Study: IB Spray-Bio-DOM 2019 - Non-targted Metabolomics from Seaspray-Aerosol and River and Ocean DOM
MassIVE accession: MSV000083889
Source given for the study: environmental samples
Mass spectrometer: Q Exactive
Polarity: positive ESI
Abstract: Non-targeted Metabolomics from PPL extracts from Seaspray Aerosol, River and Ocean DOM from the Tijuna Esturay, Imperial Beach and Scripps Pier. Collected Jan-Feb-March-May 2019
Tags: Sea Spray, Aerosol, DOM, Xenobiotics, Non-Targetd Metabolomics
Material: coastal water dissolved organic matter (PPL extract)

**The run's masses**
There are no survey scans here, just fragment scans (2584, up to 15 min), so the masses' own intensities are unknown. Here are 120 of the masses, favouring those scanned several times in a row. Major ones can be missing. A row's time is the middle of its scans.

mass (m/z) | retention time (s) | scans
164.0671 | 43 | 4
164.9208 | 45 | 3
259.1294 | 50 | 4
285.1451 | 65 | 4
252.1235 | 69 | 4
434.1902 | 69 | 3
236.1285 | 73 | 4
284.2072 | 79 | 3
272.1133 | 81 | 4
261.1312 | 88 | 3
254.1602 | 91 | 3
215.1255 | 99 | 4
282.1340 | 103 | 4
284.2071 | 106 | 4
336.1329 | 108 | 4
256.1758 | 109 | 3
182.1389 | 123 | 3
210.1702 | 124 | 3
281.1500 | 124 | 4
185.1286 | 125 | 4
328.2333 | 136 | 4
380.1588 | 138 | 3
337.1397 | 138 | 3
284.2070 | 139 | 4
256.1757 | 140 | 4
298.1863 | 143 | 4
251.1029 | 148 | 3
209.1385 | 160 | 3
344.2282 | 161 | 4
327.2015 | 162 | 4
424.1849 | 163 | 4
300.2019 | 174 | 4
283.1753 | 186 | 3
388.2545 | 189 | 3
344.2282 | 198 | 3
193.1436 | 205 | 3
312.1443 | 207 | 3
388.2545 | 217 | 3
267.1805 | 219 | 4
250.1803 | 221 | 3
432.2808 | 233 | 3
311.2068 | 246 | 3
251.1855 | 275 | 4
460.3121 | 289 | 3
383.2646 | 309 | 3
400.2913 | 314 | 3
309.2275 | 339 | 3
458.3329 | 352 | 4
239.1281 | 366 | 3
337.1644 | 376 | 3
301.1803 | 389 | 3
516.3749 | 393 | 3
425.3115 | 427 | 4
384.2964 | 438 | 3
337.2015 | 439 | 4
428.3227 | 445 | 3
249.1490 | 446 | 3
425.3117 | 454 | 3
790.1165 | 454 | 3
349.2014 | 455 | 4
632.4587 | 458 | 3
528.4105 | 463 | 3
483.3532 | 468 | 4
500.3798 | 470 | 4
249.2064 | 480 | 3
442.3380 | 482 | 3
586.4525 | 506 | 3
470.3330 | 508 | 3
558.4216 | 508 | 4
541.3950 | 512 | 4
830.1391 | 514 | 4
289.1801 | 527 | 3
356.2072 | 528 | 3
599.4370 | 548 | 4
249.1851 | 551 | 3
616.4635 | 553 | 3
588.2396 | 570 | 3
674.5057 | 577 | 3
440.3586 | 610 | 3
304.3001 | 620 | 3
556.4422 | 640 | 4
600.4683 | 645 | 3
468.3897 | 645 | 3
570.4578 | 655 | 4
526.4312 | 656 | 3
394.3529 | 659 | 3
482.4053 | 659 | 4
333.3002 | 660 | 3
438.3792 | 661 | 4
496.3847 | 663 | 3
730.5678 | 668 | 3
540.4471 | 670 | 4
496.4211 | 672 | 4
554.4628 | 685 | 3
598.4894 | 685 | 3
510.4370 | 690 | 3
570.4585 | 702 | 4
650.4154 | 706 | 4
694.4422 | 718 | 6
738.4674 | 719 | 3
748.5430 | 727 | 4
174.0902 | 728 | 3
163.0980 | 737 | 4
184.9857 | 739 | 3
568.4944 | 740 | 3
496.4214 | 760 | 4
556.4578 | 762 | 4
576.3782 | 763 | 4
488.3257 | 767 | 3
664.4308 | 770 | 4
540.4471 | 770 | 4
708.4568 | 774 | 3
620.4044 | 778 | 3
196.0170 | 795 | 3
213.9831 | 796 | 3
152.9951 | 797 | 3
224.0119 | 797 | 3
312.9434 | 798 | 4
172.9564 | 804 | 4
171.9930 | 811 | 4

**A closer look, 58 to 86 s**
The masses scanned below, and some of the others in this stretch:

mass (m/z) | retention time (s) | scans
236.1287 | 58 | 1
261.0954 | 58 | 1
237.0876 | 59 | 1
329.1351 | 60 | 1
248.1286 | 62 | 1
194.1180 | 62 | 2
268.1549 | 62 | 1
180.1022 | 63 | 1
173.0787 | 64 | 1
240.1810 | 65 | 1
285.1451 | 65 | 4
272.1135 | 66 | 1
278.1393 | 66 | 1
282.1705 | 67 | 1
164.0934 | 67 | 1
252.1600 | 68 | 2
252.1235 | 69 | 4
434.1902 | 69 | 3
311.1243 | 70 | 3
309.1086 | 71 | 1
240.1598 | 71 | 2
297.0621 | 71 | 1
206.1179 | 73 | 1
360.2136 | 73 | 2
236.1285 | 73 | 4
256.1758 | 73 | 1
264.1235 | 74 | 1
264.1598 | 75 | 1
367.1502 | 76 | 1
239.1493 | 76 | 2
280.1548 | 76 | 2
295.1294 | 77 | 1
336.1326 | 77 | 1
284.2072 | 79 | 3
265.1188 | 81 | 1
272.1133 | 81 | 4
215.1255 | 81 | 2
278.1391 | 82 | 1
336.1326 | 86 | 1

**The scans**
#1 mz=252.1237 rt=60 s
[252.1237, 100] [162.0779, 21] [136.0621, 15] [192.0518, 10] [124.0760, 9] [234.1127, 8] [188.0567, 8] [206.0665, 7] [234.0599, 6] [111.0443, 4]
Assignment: Precursor loses H2O to 234.1127. Tentative composition C13H18NO4+. A better scan would help confirm this.

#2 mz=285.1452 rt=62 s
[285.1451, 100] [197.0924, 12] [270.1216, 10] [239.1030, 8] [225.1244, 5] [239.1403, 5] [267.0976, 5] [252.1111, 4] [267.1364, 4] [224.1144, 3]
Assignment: Precursor loses CH2O2 to 239.1403, C2H6O to 239.1030, C2H4O2 to 225.1244. Fragments: 239.1403 C12H19N2O3+, 239.1030 C11H15N2O4+, 225.1244 C11H17N2O3+, 197.0924 C9H13N2O3+. [M+H]+ of C13H20N2O5, probably Palythene, CC=CNC1=C(OC)C(=NCC(=O)O)CC(O)(CO)C1. (p = 0.72).
Chance of each structure for C13H20N2O5 [M+H]+: Palythene, CC=CNC1=C(OC)C(=NCC(=O)O)CC(O)(CO)C1 72%; other 28%

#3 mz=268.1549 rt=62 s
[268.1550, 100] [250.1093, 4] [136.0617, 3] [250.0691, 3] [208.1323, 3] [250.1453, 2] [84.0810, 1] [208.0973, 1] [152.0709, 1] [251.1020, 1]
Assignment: Precursor loses H2O to 250.1453. Composition C14H22NO4+; not identified further. This ion alone may not settle the call.

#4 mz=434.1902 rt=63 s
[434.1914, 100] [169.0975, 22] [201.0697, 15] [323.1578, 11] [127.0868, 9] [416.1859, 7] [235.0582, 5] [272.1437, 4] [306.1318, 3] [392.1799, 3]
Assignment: Precursor loses C2H2O to 392.1799. C17H32N5O4S2+; most likely C17H31N5O4S2 as [M+H]+. No structure assigned. (p = 0.83)

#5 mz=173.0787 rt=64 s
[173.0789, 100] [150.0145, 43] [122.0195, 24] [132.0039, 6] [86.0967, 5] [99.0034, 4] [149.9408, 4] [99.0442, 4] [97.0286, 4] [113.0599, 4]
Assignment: Low-mass fragments fit 99.0442 C5H7O2+, 97.0286 C5H5O2+.

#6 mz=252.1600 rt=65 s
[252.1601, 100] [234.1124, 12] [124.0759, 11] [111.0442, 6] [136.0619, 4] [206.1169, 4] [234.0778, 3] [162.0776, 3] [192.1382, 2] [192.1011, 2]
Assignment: Precursor loses C2H4O2 to 192.1382. Tentative composition C14H22NO3+. (p = 0.69)

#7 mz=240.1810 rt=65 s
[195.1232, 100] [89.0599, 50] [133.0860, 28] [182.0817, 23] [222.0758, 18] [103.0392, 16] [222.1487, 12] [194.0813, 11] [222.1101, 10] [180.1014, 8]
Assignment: Precursor loses C2H7N to 195.1232. C10H26NO5+; most likely C10H22O5 as [M+NH4]+. No structure assigned. A better scan would help confirm this. (p = 0.85)

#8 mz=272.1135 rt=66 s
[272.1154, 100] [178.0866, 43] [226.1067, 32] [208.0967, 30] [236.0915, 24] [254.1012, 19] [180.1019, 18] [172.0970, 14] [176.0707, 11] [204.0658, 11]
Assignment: Precursor loses 2 H2O to 236.0915, CH2O2 + H2O to 208.0967. Low-mass fragments fit 172.0970 C8H14NO3+.

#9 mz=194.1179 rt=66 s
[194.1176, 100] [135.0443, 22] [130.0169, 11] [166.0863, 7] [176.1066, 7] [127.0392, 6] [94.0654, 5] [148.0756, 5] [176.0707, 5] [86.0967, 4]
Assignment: Precursor loses H2O to 176.1066, C2H4 to 166.0863, C2H6O to 148.0756, C3H9N to 135.0443. Assigned ions: 176.1066 C11H14NO+, 166.0863 C9H12NO2+, 148.0756 C9H10NO+, 135.0443 C8H7O2+, 94.0654 C6H8N+, 86.0967 C5H12N+. C11H16NO2+; most likely C11H15NO2 as [M+H]+. No structure assigned. (p = 0.85)

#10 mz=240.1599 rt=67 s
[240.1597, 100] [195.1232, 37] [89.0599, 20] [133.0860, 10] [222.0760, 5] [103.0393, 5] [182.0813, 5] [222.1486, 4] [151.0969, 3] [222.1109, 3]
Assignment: Precursor loses H2O to 222.1486. Tentative composition C13H22NO3+. A better scan would help confirm this. (p = 0.86)

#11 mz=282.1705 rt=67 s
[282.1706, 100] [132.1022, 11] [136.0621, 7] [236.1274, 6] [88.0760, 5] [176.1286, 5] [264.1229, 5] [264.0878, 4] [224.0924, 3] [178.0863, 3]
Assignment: Fragment formulas: 132.1022 C6H14NO2+, 88.0760 C4H10NO+. C15H24NO4+; most likely C15H23NO4 as [M+H]+. No structure assigned. (p = 0.78)

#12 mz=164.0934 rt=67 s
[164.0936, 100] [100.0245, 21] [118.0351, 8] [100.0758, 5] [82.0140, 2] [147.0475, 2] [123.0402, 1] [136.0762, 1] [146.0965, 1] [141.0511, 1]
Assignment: Composition C7H10N5+; not identified further.

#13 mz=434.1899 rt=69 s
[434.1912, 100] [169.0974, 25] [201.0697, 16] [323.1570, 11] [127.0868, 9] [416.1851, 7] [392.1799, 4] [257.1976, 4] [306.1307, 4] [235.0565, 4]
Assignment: Precursor loses C2H2O to 392.1799. C17H32N5O4S2+; most likely C17H31N5O4S2 as [M+H]+. No structure assigned. (p = 0.84)

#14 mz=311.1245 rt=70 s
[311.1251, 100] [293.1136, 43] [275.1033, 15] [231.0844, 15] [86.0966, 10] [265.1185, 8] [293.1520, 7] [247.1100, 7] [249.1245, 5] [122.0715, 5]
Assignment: Precursor loses H2O to 293.1136, 2 H2O to 275.1033, CH2O2 to 265.1185. Peaks explained: 293.1136 C14H17N2O5+, 275.1033 C14H15N2O4+. C14H19N2O6+; most likely C14H18N2O6 as [M+H]+. No structure assigned. (p = 0.84) Class: Carboxylic acids and derivatives.

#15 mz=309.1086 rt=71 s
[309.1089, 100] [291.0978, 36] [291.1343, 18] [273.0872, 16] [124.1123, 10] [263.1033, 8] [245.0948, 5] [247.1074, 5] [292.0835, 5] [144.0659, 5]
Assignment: Precursor loses H2O to 291.0978, 2 H2O to 273.0872, CH2O2 to 263.1033. Fragment formulas: 291.0978 C14H15N2O5+, 273.0872 C14H13N2O4+, 124.1123 C8H14N+. C14H17N2O6+; most likely C14H16N2O6 as [M+H]+. No structure assigned. (p = 0.85)

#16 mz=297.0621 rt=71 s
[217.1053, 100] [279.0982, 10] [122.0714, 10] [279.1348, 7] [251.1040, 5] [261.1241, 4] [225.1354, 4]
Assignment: Precursor loses SO3 to 217.1053.

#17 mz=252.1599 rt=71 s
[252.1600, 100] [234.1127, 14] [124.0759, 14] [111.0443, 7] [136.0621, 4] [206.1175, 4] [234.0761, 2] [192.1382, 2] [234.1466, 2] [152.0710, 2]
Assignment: Precursor loses C2H6O to 206.1175, C2H4O2 to 192.1382. Tentative composition C14H22NO3+. (p = 0.69)

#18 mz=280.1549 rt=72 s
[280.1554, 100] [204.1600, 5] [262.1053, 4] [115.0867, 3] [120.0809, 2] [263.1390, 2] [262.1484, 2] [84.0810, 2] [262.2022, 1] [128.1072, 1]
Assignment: Fragment formulas: 128.1072 C7H14NO+, 120.0809 C8H10N+, 84.0810 C5H10N+. Tentative composition C15H22NO4+.

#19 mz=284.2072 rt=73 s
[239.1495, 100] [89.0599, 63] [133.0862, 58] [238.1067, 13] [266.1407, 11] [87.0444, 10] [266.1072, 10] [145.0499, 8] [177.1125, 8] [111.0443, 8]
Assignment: Precursor loses C2H7N to 239.1495. C12H30NO6+; most likely C12H26O6 as [M+NH4]+. No structure assigned. (p = 0.88).
Chance of each structure for C12H26O6 [M+NH4]+: 3,6,9,12,15-Pentaoxaheptadecan-1-ol, CCOCCOCCOCCOCCOCCO 41%; other 59%

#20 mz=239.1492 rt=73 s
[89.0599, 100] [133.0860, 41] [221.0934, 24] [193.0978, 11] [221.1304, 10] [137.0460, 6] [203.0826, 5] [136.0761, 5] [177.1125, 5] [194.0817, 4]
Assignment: Low-mass fragments fit 137.0460 C5H5N4O+, 136.0761 C8H10NO+, 133.0860 C6H13O3+, 89.0599 C4H9O2+. Often a marker: 133.0860 (polyethylene glycol unit), 89.0599 (polyethylene glycol unit); isomers are possible. Formula candidates: C10H23O6+, score 0.38. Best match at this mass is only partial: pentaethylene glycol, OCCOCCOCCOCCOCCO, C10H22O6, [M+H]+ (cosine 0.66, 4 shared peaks).

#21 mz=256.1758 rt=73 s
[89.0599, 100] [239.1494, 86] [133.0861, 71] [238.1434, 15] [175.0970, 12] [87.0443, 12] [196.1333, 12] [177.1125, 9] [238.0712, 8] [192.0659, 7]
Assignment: Precursor loses NH3 to 239.1494. [M+NH4]+ of C10H22O6, probably pentaethylene glycol, OCCOCCOCCOCCOCCO. (p = 0.87). Class: Organooxygen compounds.
Chance of each structure for C10H22O6 [M+NH4]+: pentaethylene glycol, OCCOCCOCCOCCOCCO 87%; other 13%

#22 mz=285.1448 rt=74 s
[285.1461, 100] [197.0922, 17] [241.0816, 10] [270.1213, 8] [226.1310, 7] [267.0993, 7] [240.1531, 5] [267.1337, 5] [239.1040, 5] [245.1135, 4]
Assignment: Precursor loses H2O to 267.1337, C2H6O to 239.1040. [M+H]+ of C13H20N2O5, probably Palythene, CC=CNC1=C(OC)C(=NCC(=O)O)CC(O)(CO)C1. (p = 0.75).
Chance of each structure for C13H20N2O5 [M+H]+: Palythene, CC=CNC1=C(OC)C(=NCC(=O)O)CC(O)(CO)C1 75%; other 25%

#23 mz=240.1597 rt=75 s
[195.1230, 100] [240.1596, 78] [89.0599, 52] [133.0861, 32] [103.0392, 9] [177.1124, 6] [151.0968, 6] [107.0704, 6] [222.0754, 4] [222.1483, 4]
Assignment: Tentative composition C13H22NO3+. A better scan would help confirm this.

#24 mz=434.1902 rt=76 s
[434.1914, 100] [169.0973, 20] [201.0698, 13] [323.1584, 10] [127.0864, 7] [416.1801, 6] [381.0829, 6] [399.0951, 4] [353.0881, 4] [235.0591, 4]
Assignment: Precursor loses H2O to 416.1801. Tentative composition C17H32N5O4S2+. (p = 0.53)

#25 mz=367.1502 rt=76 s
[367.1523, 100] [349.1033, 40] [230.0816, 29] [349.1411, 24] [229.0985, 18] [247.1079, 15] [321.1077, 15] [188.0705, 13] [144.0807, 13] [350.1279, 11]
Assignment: Precursor loses C2H6O to 321.1077. Composition C17H23N2O7+; not identified further. (p = 1.00)

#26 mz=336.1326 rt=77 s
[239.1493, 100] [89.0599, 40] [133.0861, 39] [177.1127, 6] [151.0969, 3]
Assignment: Fragment formulas: 239.1493 C10H23O6+, 177.1127 C8H17O4+, 133.0861 C6H13O3+, 89.0599 C4H9O2+. [M+NH4]+ of C10H22O9S; best candidate, uncertain: O=S(=O)(O)OCCOCCOCCOCCOCCO. (p = 0.69).
Chance of each structure for C10H22O9S [M+NH4]+: O=S(=O)(O)OCCOCCOCCOCCOCCO 69%; other 31%

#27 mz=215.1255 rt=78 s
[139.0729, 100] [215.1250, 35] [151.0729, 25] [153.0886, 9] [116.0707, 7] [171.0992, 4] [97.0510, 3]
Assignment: [M+H]+ of C7H14N6O2; a weak lead is 2-N,4-N-bis(methoxymethyl)-1,3,5-triazine-2,4,6-triamine, COCNc1nc(N)nc(NCOC)n1 or something close to it. (p = 0.51)

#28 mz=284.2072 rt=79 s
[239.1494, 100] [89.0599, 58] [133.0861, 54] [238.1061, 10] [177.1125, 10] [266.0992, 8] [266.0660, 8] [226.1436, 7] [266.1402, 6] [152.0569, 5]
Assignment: Precursor loses C2H7N to 239.1494. Assigned product ions: 239.1494 C10H23O6+, 133.0861 C6H13O3+, 89.0599 C4H9O2+. C12H30NO6+; most likely C12H26O6 as [M+NH4]+. No structure assigned. (p = 0.90).
Chance of each structure for C12H26O6 [M+NH4]+: 3,6,9,12,15-Pentaoxaheptadecan-1-ol, CCOCCOCCOCCOCCOCCO 41%; other 59%

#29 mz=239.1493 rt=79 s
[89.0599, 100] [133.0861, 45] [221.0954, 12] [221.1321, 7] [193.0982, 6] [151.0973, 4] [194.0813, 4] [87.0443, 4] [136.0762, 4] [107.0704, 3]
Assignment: Low-mass fragments fit 133.0861 C6H13O3+, 89.0599 C4H9O2+. Often a marker: 133.0861 (polyethylene glycol unit), 89.0599 (polyethylene glycol unit); isomers are possible. Formula candidates: C10H23O6+, score 0.62. If right, neutral C10H22O6, [M+H]+. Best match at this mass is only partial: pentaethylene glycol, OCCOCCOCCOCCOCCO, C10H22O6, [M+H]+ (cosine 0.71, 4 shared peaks).

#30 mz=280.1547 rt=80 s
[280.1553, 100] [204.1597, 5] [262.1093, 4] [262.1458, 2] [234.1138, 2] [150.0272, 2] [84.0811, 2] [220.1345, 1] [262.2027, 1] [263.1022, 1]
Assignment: Precursor loses C2H6O to 234.1138, C2H4O2 to 220.1345. Tentative composition C15H22NO4+. (p = 0.80)

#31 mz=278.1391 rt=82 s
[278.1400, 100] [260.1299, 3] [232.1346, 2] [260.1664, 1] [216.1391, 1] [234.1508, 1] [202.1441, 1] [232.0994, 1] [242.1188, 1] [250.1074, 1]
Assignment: Precursor loses C2H4 to 250.1074, 2 H2O to 242.1188, CH2O2 to 232.1346. Fragments: 250.1074 C13H16NO4+, 242.1188 C15H16NO2+, 216.1391 C14H18NO+. Composition C15H20NO4+; not identified further. (p = 0.98)

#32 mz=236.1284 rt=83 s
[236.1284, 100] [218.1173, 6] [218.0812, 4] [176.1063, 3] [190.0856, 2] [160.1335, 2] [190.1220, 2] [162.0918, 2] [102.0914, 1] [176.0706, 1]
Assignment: Precursor loses H2O to 218.1173, CH2O2 to 190.1220, C2H6O to 190.0856, C2H4O2 to 176.1063. C13H18NO3+; most likely C13H17NO3 as [M+H]+. No structure assigned. (p = 0.71)

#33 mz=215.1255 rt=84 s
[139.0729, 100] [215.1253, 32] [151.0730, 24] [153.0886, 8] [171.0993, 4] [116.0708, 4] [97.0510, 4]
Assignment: [M+H]+ of C7H14N6O2; a weak lead is 2-N,4-N-bis(methoxymethyl)-1,3,5-triazine-2,4,6-triamine, COCNc1nc(N)nc(NCOC)n1 or something close to it. (p = 0.51)

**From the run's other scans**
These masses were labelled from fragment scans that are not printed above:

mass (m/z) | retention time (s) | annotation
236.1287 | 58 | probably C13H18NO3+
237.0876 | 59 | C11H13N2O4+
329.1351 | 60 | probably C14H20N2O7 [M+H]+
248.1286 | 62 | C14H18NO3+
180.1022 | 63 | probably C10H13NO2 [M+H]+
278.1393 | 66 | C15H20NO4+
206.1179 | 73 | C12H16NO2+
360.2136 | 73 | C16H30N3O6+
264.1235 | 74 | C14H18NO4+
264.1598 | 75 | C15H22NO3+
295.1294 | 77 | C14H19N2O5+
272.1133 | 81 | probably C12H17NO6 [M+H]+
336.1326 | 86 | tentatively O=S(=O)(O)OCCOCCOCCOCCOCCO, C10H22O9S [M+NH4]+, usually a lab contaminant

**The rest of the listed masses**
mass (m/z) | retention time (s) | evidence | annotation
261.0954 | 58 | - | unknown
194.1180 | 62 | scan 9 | probably C11H15NO2 [M+H]+
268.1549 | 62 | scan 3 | probably C14H22NO4+
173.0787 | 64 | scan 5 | unknown
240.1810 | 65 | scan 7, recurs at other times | probably C10H22O5 [M+NH4]+ (perhaps background, or a peak's tail)
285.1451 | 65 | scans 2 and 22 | likely Palythene, C13H20N2O5 [M+H]+
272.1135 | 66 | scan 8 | unknown
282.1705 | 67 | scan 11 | probably C15H23NO4 [M+H]+
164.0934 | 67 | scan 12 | probably C7H10N5+
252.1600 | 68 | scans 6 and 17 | tentatively C14H22NO3+
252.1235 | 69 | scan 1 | tentatively C13H18NO4+
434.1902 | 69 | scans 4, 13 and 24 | probably C17H31N5O4S2 [M+H]+
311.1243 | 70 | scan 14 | probably C14H18N2O6 [M+H]+
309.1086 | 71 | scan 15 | probably C14H16N2O6 [M+H]+
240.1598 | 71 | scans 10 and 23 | tentatively C13H22NO3+
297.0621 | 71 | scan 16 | unknown
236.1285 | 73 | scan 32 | probably C13H17NO3 [M+H]+
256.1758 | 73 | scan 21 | likely pentaethylene glycol, C10H22O6 [M+NH4]+, usually a lab contaminant
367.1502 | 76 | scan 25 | C17H23N2O7+
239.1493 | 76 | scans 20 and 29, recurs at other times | unknown (perhaps background, or a peak's tail)
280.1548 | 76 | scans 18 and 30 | tentatively C15H22NO4+
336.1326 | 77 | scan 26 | tentatively O=S(=O)(O)OCCOCCOCCOCCOCCO, C10H22O9S [M+NH4]+, usually a lab contaminant
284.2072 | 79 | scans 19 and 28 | probably C12H26O6 [M+NH4]+
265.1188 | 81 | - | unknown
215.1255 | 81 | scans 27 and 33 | tentatively 2-N,4-N-bis(methoxymethyl)-1,3,5-triazine-2,4,6-triamine or an isomer, C7H14N6O2 [M+H]+, usually a lab contaminant
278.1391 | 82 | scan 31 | C15H20NO4+